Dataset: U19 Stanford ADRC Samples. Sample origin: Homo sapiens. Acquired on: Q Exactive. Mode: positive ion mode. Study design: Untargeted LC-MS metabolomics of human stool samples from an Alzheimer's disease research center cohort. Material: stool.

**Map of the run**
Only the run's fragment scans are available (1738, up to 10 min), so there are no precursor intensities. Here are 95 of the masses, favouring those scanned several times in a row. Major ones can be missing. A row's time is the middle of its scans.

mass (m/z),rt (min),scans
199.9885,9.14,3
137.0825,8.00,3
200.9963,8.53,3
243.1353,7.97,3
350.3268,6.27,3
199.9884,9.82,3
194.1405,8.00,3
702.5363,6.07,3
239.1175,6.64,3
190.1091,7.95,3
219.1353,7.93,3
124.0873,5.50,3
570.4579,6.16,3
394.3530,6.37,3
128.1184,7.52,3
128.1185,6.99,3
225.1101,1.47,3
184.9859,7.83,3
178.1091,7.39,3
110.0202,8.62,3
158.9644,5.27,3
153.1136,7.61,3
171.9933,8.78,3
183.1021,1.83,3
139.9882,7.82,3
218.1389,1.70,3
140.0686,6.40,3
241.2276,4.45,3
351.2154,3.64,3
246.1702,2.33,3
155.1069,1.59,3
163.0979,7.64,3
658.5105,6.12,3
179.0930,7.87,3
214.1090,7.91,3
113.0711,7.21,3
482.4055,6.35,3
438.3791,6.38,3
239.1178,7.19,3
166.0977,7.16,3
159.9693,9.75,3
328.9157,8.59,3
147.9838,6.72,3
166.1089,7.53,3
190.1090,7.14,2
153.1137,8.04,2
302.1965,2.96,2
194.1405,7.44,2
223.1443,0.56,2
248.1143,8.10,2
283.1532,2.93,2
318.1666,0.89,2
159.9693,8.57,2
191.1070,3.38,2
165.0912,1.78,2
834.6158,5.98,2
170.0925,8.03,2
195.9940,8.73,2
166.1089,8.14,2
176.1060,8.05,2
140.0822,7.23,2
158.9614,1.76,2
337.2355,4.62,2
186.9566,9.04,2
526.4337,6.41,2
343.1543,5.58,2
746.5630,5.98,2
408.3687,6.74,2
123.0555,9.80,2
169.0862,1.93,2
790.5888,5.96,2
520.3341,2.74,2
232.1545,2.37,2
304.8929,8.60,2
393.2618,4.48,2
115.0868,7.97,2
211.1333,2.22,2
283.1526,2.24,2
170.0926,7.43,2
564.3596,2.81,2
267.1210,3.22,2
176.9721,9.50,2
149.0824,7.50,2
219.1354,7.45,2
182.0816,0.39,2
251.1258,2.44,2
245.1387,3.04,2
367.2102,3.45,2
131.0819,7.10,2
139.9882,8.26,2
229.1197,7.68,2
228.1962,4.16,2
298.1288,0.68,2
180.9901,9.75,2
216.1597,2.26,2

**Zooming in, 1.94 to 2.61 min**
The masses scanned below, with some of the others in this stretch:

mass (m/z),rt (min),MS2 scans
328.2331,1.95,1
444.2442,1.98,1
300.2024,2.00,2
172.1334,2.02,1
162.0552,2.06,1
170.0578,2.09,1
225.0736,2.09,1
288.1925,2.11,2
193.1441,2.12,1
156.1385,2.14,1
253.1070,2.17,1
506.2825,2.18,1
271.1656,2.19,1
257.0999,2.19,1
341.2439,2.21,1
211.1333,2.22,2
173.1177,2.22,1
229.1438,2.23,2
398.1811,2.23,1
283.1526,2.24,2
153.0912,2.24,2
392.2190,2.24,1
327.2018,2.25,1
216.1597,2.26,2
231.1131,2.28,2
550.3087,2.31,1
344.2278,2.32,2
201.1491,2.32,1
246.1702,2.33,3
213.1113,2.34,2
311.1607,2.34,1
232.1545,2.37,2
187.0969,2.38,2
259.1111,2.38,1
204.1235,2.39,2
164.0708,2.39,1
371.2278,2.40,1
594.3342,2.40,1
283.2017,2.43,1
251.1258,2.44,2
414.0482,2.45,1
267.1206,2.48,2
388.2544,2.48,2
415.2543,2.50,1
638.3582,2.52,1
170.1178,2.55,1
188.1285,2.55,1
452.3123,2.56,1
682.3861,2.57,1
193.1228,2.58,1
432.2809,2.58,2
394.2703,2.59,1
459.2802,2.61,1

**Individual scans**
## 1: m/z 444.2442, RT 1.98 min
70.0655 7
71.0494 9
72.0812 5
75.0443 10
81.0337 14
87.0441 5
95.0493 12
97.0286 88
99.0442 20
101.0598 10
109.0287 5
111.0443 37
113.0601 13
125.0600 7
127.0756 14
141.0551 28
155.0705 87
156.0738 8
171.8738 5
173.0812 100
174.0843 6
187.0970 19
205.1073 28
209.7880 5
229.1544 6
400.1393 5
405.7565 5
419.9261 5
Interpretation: Likely formula C18H34O11 ([M+NH4]+, ion C18H38NO11+). Class: Organooxygen compounds.
Possible structures for C18H34O11 [M+NH4]+ (probability):
  COCC1OC(OC2C(COC)OC(O)C(OC)C2OC)C(OC)C(OC)C1O 0.27
  COCC1OC(OC2C(CO)OC(O)C(OC)C2OC)C(OC)C(OC)C1OC 0.06
  none of these 0.67
Fragment ions:
  m/z 205.1073 C9H17O5+
  m/z 187.0970 C9H15O4+
  m/z 173.0812 C8H13O4+
  m/z 155.0705 C8H11O3+
  m/z 141.0551 C7H9O3+
  m/z 127.0756 C7H11O2+
  m/z 125.0600 C7H9O2+
  m/z 113.0601 C6H9O2+
  m/z 111.0443 C6H7O2+
  m/z 109.0287 C6H5O2+
  m/z 101.0598 C5H9O2+
  m/z 99.0442 C5H7O2+
  m/z 97.0286 C5H5O2+
  m/z 95.0493 C6H7O+
  m/z 87.0441 C4H7O2+
  m/z 81.0337 C5H5O+
  m/z 75.0443 C3H7O2+
  m/z 71.0494 C4H7O+

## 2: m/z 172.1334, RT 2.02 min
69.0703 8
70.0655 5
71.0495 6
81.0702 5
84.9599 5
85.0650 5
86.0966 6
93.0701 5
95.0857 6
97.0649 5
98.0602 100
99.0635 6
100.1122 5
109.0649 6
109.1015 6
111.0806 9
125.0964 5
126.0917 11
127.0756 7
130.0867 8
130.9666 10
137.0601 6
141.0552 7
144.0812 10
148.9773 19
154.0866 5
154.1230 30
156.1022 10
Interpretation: Likely formula C9H17NO2 ([M+H]+, ion C9H18NO2+).
Possible structures for C9H17NO2 [M+H]+ (probability):
  gabapentin, NCC1(CC(=O)O)CCCCC1 0.14
  none of these 0.86
Fragment ions:
  m/z 156.1022 C8H14NO2+ (CH4 lost)
  m/z 154.1230 C9H16NO+ (H2O lost)
  m/z 130.0867 C6H12NO2+ (C3H6 lost)
  m/z 127.0756 C7H11O2+ (C2H7N lost)
  m/z 126.0917 C7H12NO+ (C2H6O lost)
  m/z 125.0964 C8H13O+ (CH5NO lost)
  m/z 111.0806 C7H11O+ (C2H7NO lost)
  m/z 109.1015 C8H13+ (CH5NO2 lost)
  m/z 109.0649 C7H9O+
  m/z 100.1122 C6H14N+ (C3H4O2 lost)
  m/z 98.0602 C5H8NO+ (C4H10O lost)
  m/z 97.0649 C6H9O+ (C3H9NO lost)
  m/z 95.0857 C7H11+ (C2H7NO2 lost)
  m/z 93.0701 C7H9+
  m/z 86.0966 C5H12N+ (C4H6O2 lost)
  m/z 85.0650 C5H9O+ (C4H9NO lost)
  m/z 81.0702 C6H9+ (C3H9NO2 lost)
  m/z 71.0495 C4H7O+
  m/z 70.0655 C4H8N+
  m/z 69.0703 C5H9+

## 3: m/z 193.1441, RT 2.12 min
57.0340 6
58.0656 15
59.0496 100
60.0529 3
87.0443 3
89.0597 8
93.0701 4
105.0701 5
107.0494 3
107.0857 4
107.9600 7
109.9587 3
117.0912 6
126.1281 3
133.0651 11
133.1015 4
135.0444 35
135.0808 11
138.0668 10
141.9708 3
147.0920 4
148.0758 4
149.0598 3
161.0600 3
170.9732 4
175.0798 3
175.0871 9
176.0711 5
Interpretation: Likely formula C9H20O4 ([M+H]+, ion C9H21O4+).
Possible structures for C9H20O4 [M+H]+ (probability):
  2-[2-(2-hydroxypropoxy)propoxy]propan-1-ol, CC(O)COC(C)COC(C)CO 0.34
  3-[3-(3-hydroxypropoxy)propoxy]propan-1-ol, OCCCOCCCOCCCO 0.28
  1-[2-(2-hydroxypropoxy)propoxy]propan-2-ol, CC(O)COCC(C)OCC(C)O 0.05
  none of these 0.33
Fragment ions:
  m/z 117.0912 C6H13O2+ (C3H8O2 lost)
  m/z 105.0701 C8H9+
  m/z 93.0701 C7H9+
  m/z 89.0597 C4H9O2+
  m/z 59.0496 C3H7O+
  m/z 57.0340 C3H5O+

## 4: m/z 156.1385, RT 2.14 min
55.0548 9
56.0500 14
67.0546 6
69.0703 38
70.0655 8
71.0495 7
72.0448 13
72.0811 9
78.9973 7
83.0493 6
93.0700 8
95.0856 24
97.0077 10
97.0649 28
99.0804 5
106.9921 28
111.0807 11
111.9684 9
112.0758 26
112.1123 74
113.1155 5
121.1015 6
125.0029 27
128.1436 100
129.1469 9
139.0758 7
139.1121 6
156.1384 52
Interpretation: Composition C9H18NO+; not identified further.
Fragment ions:
  m/z 156.1384 C9H18NO+ precursor
  m/z 139.1121 C9H15O+ (NH3 lost)
  m/z 128.1436 C8H18N+ (CO lost)
  m/z 121.1015 C9H13+ (H2O + NH3 lost)
  m/z 112.1123 C7H14N+ (C2H4O lost)
  m/z 112.0758 C6H10NO+ (C3H8 lost)
  m/z 111.0807 C7H11O+ (C2H7N lost)
  m/z 99.0804 C6H11O+ (C3H7N lost)
  m/z 97.0649 C6H9O+ (C3H9N lost)
  m/z 95.0856 C7H11+ (C2H7NO lost)
  m/z 93.0700 C7H9+
  m/z 83.0493 C5H7O+ (C4H11N lost)
  m/z 72.0811 C4H10N+ (C5H8O lost)
  m/z 72.0448 C3H6NO+ (C6H12 lost)
  m/z 71.0495 C4H7O+ (C5H11N lost)
  m/z 70.0655 C4H8N+ (C5H10O lost)
  m/z 69.0703 C5H9+ (C4H9NO lost)
  m/z 67.0546 C5H7+ (C4H11NO lost)
  m/z 56.0500 C3H6N+
  m/z 55.0548 C4H7+

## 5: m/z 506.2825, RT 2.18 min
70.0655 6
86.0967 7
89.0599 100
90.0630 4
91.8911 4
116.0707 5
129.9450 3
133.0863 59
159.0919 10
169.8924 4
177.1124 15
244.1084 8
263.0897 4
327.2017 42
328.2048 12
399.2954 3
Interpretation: Likely formula C20H40O13 ([M+NH4]+, ion C20H44NO13+).
Possible structures for C20H40O13 [M+NH4]+ (probability):
  OCCOCCOCCOCCOCCOCCOCCOC1OC(CO)C(O)C(O)C1O (in silico) 0.20
  none of these 0.80
Fragment ions:
  m/z 327.2017 C14H31O8+
  m/z 177.1124 C8H17O4+
  m/z 133.0863 C6H13O3+
  m/z 89.0599 C4H9O2+

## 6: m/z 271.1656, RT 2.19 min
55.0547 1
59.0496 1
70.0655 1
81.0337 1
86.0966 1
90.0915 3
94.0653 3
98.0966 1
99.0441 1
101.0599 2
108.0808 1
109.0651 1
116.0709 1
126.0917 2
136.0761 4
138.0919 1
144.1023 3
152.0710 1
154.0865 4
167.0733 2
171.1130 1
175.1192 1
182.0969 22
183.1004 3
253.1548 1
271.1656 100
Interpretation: Ion formula probably C13H23N2O4+.
Fragment ions:
  m/z 271.1656 C13H23N2O4+ precursor
  m/z 182.0969 C13H12N+
  m/z 171.1130 C8H15N2O2+
  m/z 154.0865 C8H12NO2+
  m/z 144.1023 C7H14NO2+
  m/z 136.0761 C8H10NO+
  m/z 126.0917 C7H12NO+
  m/z 101.0599 C5H9O2+
  m/z 98.0966 C6H12N+
  m/z 94.0653 C6H8N+
  m/z 90.0915 C4H12NO+

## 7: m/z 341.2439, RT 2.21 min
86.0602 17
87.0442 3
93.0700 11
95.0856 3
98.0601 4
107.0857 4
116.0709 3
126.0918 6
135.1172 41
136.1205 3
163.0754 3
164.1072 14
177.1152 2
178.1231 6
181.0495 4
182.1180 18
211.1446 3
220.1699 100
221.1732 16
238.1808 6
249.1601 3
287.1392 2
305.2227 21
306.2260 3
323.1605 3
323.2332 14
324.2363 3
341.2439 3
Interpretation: Composition C18H33N2O4+; not identified further.
Fragment ions:
  m/z 341.2439 C18H33N2O4+ precursor
  m/z 323.2332 C18H31N2O3+ (H2O lost)
  m/z 305.2227 C18H29N2O2+ (2 H2O lost)
  m/z 238.1808 C14H24NO2+
  m/z 220.1699 C14H22NO+
  m/z 182.1180 C10H16NO2+
  m/z 178.1231 C11H16NO+
  m/z 164.1072 C10H14NO+
  m/z 135.1172 C10H15+
  m/z 126.0918 C7H12NO+
  m/z 98.0601 C5H8NO+
  m/z 93.0700 C7H9+
  m/z 86.0602 C4H8NO+

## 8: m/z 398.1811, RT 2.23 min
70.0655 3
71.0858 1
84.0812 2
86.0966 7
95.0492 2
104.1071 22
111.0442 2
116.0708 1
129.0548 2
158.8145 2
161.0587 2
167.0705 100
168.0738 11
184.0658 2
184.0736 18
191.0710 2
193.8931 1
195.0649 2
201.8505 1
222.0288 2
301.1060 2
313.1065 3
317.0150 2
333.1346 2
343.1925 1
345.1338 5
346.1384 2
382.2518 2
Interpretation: Composition C19H28NO8+; not identified further.
Fragment ions:
  m/z 345.1338 C19H21O6+ (2 H2O + NH3 lost)
  m/z 167.0705 C9H11O3+

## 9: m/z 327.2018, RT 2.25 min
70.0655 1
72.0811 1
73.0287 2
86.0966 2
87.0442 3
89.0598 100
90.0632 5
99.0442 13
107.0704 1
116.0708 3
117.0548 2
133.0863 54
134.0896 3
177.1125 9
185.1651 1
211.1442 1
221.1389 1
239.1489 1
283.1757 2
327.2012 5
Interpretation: [M+H]+ of C14H30O8: heptaethylene glycol, OCCOCCOCCOCCOCCOCCOCCO.
Possible structures for C14H30O8 [M+H]+ (probability):
  heptaethylene glycol, OCCOCCOCCOCCOCCOCCOCCO 0.99
  none of these 0.01
Fragment ions:
  m/z 327.2012 C14H31O8+ precursor
  m/z 177.1125 C8H17O4+
  m/z 133.0863 C6H13O3+
  m/z 99.0442 C5H7O2+
  m/z 89.0598 C4H9O2+

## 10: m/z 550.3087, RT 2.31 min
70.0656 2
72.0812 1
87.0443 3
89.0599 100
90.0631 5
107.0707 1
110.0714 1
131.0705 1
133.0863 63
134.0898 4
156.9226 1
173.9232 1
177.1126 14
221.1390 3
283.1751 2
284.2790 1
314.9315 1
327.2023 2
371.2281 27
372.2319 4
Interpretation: Likely formula C22H44O14 ([M+NH4]+, ion C22H48NO14+). Class: Organooxygen compounds.
Possible structures for C22H44O14 [M+NH4]+ (probability):
  OCCOCCOCCOCCOCCOCCOCCOCCOC1OC(CO)C(O)C(O)C1O (in silico) 0.20
  none of these 0.80
Fragment ions:
  m/z 371.2281 C16H35O9+
  m/z 177.1126 C8H17O4+
  m/z 133.0863 C6H13O3+
  m/z 89.0599 C4H9O2+

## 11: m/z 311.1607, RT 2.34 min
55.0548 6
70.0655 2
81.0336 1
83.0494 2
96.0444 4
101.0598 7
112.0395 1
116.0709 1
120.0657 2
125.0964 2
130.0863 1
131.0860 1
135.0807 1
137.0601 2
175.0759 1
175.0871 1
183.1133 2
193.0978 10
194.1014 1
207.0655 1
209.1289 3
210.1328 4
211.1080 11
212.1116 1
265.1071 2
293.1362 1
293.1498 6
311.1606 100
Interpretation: Ion formula probably C15H23N2O5+.
Fragment ions:
  m/z 311.1606 C15H23N2O5+ precursor
  m/z 293.1498 C15H21N2O4+ (H2O lost)
  m/z 265.1071 C14H17O5+ (CH6N2 lost)
  m/z 211.1080 C10H15N2O3+
  m/z 209.1289 C11H17N2O2+
  m/z 207.0655 C11H11O4+
  m/z 193.0978 C10H13N2O2+
  m/z 183.1133 C9H15N2O2+
  m/z 175.0871 C10H11N2O+
  m/z 175.0759 C11H11O2+
  m/z 137.0601 C8H9O2+
  m/z 135.0807 C9H11O+
  m/z 131.0860 C10H11+
  m/z 130.0863 C6H12NO2+
  m/z 125.0964 C8H13O+
  m/z 120.0657 C4H10NO3+
  m/z 116.0709 C5H10NO2+
  m/z 112.0395 C5H6NO2+
  m/z 101.0598 C5H9O2+
  m/z 96.0444 C5H6NO+
  m/z 83.0494 C5H7O+
  m/z 81.0336 C5H5O+
  m/z 70.0655 C4H8N+
  m/z 55.0548 C4H7+

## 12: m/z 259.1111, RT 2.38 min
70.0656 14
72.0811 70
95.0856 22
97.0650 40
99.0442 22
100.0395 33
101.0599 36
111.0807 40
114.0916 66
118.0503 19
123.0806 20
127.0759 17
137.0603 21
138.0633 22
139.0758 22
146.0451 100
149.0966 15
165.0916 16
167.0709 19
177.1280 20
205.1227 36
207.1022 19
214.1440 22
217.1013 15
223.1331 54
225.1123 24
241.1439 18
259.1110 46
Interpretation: Losses from the precursor: C2H2O to 217.1013. Low-mass fragments fit 167.0709 C9H11O3+, 165.0916 C10H13O2+, 149.0966 C10H13O+, 139.0758 C8H11O2+, 137.0603 C8H9O2+, 127.0759 C7H11O2+, 123.0806 C8H11O+, 118.0503 C4H8NO3+, 114.0916 C6H12NO+, 111.0807 C7H11O+, 101.0599 C5H9O2+, 100.0395 C4H6NO2+, 99.0442 C5H7O2+, 97.0650 C6H9O+, 95.0856 C7H11+, 72.0811 C4H10N+, 70.0656 C4H8N+. No confident formula. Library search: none.

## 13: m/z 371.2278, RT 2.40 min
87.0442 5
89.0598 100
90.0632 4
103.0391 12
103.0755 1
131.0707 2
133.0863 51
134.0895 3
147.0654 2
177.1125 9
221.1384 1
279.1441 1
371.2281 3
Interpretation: [M+H]+ of C16H34O9: Octaethylene glycol, OCCOCCOCCOCCOCCOCCOCCOCCO.
Possible structures for C16H34O9 [M+H]+ (probability):
  Octaethylene glycol, OCCOCCOCCOCCOCCOCCOCCOCCO 0.91
  none of these 0.09
Fragment ions:
  m/z 371.2281 C16H35O9+ precursor
  m/z 177.1125 C8H17O4+
  m/z 133.0863 C6H13O3+
  m/z 103.0391 C4H7O3+
  m/z 89.0598 C4H9O2+
  m/z 87.0442 C4H7O2+

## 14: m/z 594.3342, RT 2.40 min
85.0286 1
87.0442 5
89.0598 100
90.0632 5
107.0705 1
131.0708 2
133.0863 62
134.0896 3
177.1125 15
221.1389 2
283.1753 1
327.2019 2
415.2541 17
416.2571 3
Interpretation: Likely formula C24H48O15 ([M+NH4]+, ion C24H52NO15+). Class: Organooxygen compounds.
Possible structures for C24H48O15 [M+NH4]+ (probability):
  OCCOCCOCCOCCOCCOCCOCCOCCOCCOC1OC(CO)C(O)C(O)C1O (in silico) 0.21
  none of these 0.79
Fragment ions:
  m/z 415.2541 C18H39O10+
  m/z 177.1125 C8H17O4+
  m/z 133.0863 C6H13O3+
  m/z 89.0598 C4H9O2+
  m/z 87.0442 C4H7O2+

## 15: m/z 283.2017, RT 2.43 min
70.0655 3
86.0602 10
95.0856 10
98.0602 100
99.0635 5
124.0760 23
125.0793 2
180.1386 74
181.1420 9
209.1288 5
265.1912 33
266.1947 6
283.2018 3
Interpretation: Likely formula C15H26N2O3 ([M+H]+, ion C15H27N2O3+).
Fragment ions:
  m/z 283.2018 C15H27N2O3+ precursor
  m/z 265.1912 C15H25N2O2+ (H2O lost)
  m/z 209.1288 C11H17N2O2+ (C4H10O lost)
  m/z 180.1386 C11H18NO+
  m/z 124.0760 C7H10NO+
  m/z 98.0602 C5H8NO+
  m/z 95.0856 C7H11+
  m/z 86.0602 C4H8NO+

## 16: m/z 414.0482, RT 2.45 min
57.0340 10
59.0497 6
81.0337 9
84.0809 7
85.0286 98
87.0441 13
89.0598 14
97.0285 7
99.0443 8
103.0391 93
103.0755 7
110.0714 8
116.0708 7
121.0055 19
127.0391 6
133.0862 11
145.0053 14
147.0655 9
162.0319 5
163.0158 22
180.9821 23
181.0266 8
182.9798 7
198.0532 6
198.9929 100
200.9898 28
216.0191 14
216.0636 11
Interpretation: [M+NH4]+ of C12H19Cl3O8; probably Sucralose, OCC1OC(OC2(CCl)OC(CCl)C(O)C2O)C(O)C(O)C1Cl or a near isomer.
Possible structures for C12H19Cl3O8 [M+NH4]+ (probability):
  Sucralose, OCC1OC(OC2(CCl)OC(CCl)C(O)C2O)C(O)C(O)C1Cl 0.44
  OCC1OC(CCl)(OC2OC(CCl)C(Cl)C(O)C2O)C(O)C1O 0.08
  OC1C(CCl)OC(OC2(CCl)OC(CCl)C(O)C2O)C(O)C1O 0.06
  OCC1(OC2OC(CCl)C(Cl)C(O)C2O)OC(CCl)C(O)C1O 0.05
  none of these 0.37
Fragment ions:
  m/z 216.0636 C6H15ClNO5+
  m/z 216.0191 C6H12Cl2NO3+
  m/z 198.9929 C6H9Cl2O3+
  m/z 198.0532 C6H13ClNO4+
  m/z 181.0266 C6H10ClO4+
  m/z 180.9821 C6H7Cl2O2+
  m/z 163.0158 C6H8ClO3+
  m/z 162.0319 C6H9ClNO2+
  m/z 147.0655 C6H11O4+
  m/z 145.0053 C6H6ClO2+
  m/z 133.0862 C6H13O3+
  m/z 127.0391 C6H7O3+
  m/z 121.0055 C4H6ClO2+
  m/z 103.0755 C5H11O2+
  m/z 103.0391 C4H7O3+
  m/z 99.0443 C5H7O2+
  m/z 97.0285 C5H5O2+
  m/z 89.0598 C4H9O2+
  m/z 87.0441 C4H7O2+
  m/z 85.0286 C4H5O2+
  m/z 81.0337 C5H5O+
  m/z 59.0497 C3H7O+
  m/z 57.0340 C3H5O+

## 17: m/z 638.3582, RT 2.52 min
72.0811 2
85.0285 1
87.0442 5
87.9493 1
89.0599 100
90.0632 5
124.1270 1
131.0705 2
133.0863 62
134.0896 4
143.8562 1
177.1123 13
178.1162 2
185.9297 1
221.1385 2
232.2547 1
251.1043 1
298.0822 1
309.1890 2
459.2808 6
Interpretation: Likely formula C26H52O16 ([M+NH4]+, ion C26H56NO16+).
Possible structures for C26H52O16 [M+NH4]+ (probability):
  OCCOCCOCCOCCOCCOCCOCCOCCOCCOCCOC1OC(CO)C(O)C(O)C1O (in silico) 0.18
  OCCOCCOCCOCCOCCOCCOCCOCCOCCOCCOCC1OC(O)C(O)C(O)C1O 0.04
  none of these 0.78
Fragment ions:
  m/z 459.2808 C20H43O11+
  m/z 177.1123 C8H17O4+
  m/z 133.0863 C6H13O3+
  m/z 89.0599 C4H9O2+
  m/z 87.0442 C4H7O2+

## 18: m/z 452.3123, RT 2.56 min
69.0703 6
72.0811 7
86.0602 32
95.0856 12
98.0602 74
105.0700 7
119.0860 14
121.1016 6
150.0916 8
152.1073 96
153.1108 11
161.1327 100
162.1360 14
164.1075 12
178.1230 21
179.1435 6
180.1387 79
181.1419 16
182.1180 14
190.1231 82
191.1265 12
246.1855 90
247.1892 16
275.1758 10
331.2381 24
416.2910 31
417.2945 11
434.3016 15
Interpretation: Ion formula probably C24H42N3O5+.
Fragment ions:
  m/z 434.3016 C24H40N3O4+ (H2O lost)
  m/z 416.2910 C24H38N3O3+ (2 H2O lost)
  m/z 331.2381 C20H31N2O2+
  m/z 275.1758 C16H23N2O2+
  m/z 246.1855 C16H24NO+
  m/z 190.1231 C12H16NO+
  m/z 182.1180 C10H16NO2+
  m/z 180.1387 C11H18NO+
  m/z 179.1435 C12H19O+
  m/z 178.1230 C11H16NO+
  m/z 164.1075 C10H14NO+
  m/z 161.1327 C12H17+
  m/z 152.1073 C9H14NO+
  m/z 150.0916 C9H12NO+
  m/z 121.1016 C9H13+
  m/z 119.0860 C9H11+
  m/z 105.0700 C8H9+
  m/z 98.0602 C5H8NO+
  m/z 95.0856 C7H11+
  m/z 86.0602 C4H8NO+
  m/z 72.0811 C4H10N+
  m/z 69.0703 C5H9+

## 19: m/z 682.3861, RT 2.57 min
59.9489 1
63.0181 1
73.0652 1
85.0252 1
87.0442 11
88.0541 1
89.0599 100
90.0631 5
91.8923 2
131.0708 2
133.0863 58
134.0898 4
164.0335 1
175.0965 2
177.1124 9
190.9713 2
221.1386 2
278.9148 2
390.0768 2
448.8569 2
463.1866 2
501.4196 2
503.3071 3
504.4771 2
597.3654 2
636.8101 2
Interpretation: Likely formula C28H56O17 ([M+NH4]+, ion C28H60NO17+). Class: Organooxygen compounds.
Possible structures for C28H56O17 [M+NH4]+ (probability):
  OCCOCCOCCOCCOCCOCCOCCOCCOCCOCCOCCOC1OC(CO)C(O)C(O)C1O (in silico) 0.16
  none of these 0.84
Fragment ions:
  m/z 177.1124 C8H17O4+
  m/z 133.0863 C6H13O3+
  m/z 89.0599 C4H9O2+
  m/z 87.0442 C4H7O2+

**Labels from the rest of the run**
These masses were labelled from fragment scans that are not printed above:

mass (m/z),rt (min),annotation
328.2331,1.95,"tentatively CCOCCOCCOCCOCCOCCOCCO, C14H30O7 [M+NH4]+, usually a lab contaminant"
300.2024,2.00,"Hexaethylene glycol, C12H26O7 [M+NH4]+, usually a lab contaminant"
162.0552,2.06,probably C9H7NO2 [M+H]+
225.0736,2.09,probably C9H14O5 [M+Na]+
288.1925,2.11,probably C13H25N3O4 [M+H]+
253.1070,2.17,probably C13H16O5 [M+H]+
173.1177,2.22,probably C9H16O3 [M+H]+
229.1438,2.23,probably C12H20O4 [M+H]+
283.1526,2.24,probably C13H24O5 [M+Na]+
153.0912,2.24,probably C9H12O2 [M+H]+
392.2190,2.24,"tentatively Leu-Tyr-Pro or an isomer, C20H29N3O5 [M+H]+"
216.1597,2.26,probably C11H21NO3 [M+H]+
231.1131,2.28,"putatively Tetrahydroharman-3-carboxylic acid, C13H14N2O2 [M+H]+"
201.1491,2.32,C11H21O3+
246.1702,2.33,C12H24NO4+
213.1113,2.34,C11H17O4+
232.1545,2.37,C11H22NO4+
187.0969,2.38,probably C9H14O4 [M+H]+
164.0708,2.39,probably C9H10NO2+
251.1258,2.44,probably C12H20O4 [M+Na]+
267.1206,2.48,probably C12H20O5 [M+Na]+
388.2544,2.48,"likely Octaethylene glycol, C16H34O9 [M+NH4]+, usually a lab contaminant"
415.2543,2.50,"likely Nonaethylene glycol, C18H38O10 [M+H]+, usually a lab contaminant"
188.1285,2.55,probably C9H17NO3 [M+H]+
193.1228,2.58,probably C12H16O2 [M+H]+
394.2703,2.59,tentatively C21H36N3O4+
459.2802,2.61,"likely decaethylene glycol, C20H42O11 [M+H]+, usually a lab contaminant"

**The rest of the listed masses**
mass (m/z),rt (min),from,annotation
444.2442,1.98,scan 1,probably C18H34O11 [M+NH4]+
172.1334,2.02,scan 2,probably C9H17NO2 [M+H]+
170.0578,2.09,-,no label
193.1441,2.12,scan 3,probably C9H20O4 [M+H]+
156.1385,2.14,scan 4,C9H18NO+
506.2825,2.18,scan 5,"probably C20H40O13 [M+NH4]+, in a PEG-type series, so probably a contaminant"
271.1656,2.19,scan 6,tentatively C13H23N2O4+
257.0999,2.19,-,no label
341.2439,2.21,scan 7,C18H33N2O4+
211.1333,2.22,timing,probably [M+H-H2O]+ of the molecule that gives 229.1438 (C12H20O4)
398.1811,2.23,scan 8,C19H28NO8+
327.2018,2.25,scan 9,"heptaethylene glycol, C14H30O8 [M+H]+, usually a lab contaminant"
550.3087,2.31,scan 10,"probably C22H44O14 [M+NH4]+, in a PEG-type series, so probably a contaminant"
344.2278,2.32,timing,"probably [M+NH4]+ of the molecule that gives 327.2018 (heptaethylene glycol), usually a lab contaminant"
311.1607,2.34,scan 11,tentatively C15H23N2O5+
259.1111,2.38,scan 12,no label
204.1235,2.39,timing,probably [M+NH4]+ of the molecule that gives 187.0969 (C9H14O4)
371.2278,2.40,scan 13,"Octaethylene glycol, C16H34O9 [M+H]+, usually a lab contaminant"
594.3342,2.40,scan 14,"probably C24H48O15 [M+NH4]+, in a PEG-type series, so probably a contaminant"
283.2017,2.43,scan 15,probably C15H26N2O3 [M+H]+
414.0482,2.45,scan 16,"likely Sucralose or an isomer, C12H19Cl3O8 [M+NH4]+"
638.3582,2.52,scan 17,"probably C26H52O16 [M+NH4]+, in a PEG-type series, so probably a contaminant"
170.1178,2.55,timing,probably [M+H-H2O]+ of the molecule that gives 188.1285 (C9H17NO3)
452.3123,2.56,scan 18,tentatively C24H42N3O5+
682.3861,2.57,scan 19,"probably C28H56O17 [M+NH4]+, in a PEG-type series, so probably a contaminant"
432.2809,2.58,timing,"probably [M+NH4]+ of the molecule that gives 415.2543 (likely Nonaethylene glycol), usually a lab contaminant"

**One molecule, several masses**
- At 2.23 min, 2 masses probably come from one molecule, C12H20O4: 229.1438 [M+H]+ and 211.1333 [M+H-H2O]+.
- At 2.25 min, 2 masses probably come from one molecule, heptaethylene glycol (C14H30O8), usually a lab contaminant: 327.2018 [M+H]+ and 344.2278 [M+NH4]+.
- At 2.38 min, 2 masses probably come from one molecule, C9H14O4: 187.0969 [M+H]+ and 204.1235 [M+NH4]+.
- At 2.50 min, 2 masses probably come from one molecule, likely Nonaethylene glycol (C18H38O10), usually a lab contaminant: 415.2543 [M+H]+ and 432.2809 [M+NH4]+.
- At 2.55 min, 2 masses probably come from one molecule, C9H17NO3: 188.1285 [M+H]+ and 170.1178 [M+H-H2O]+.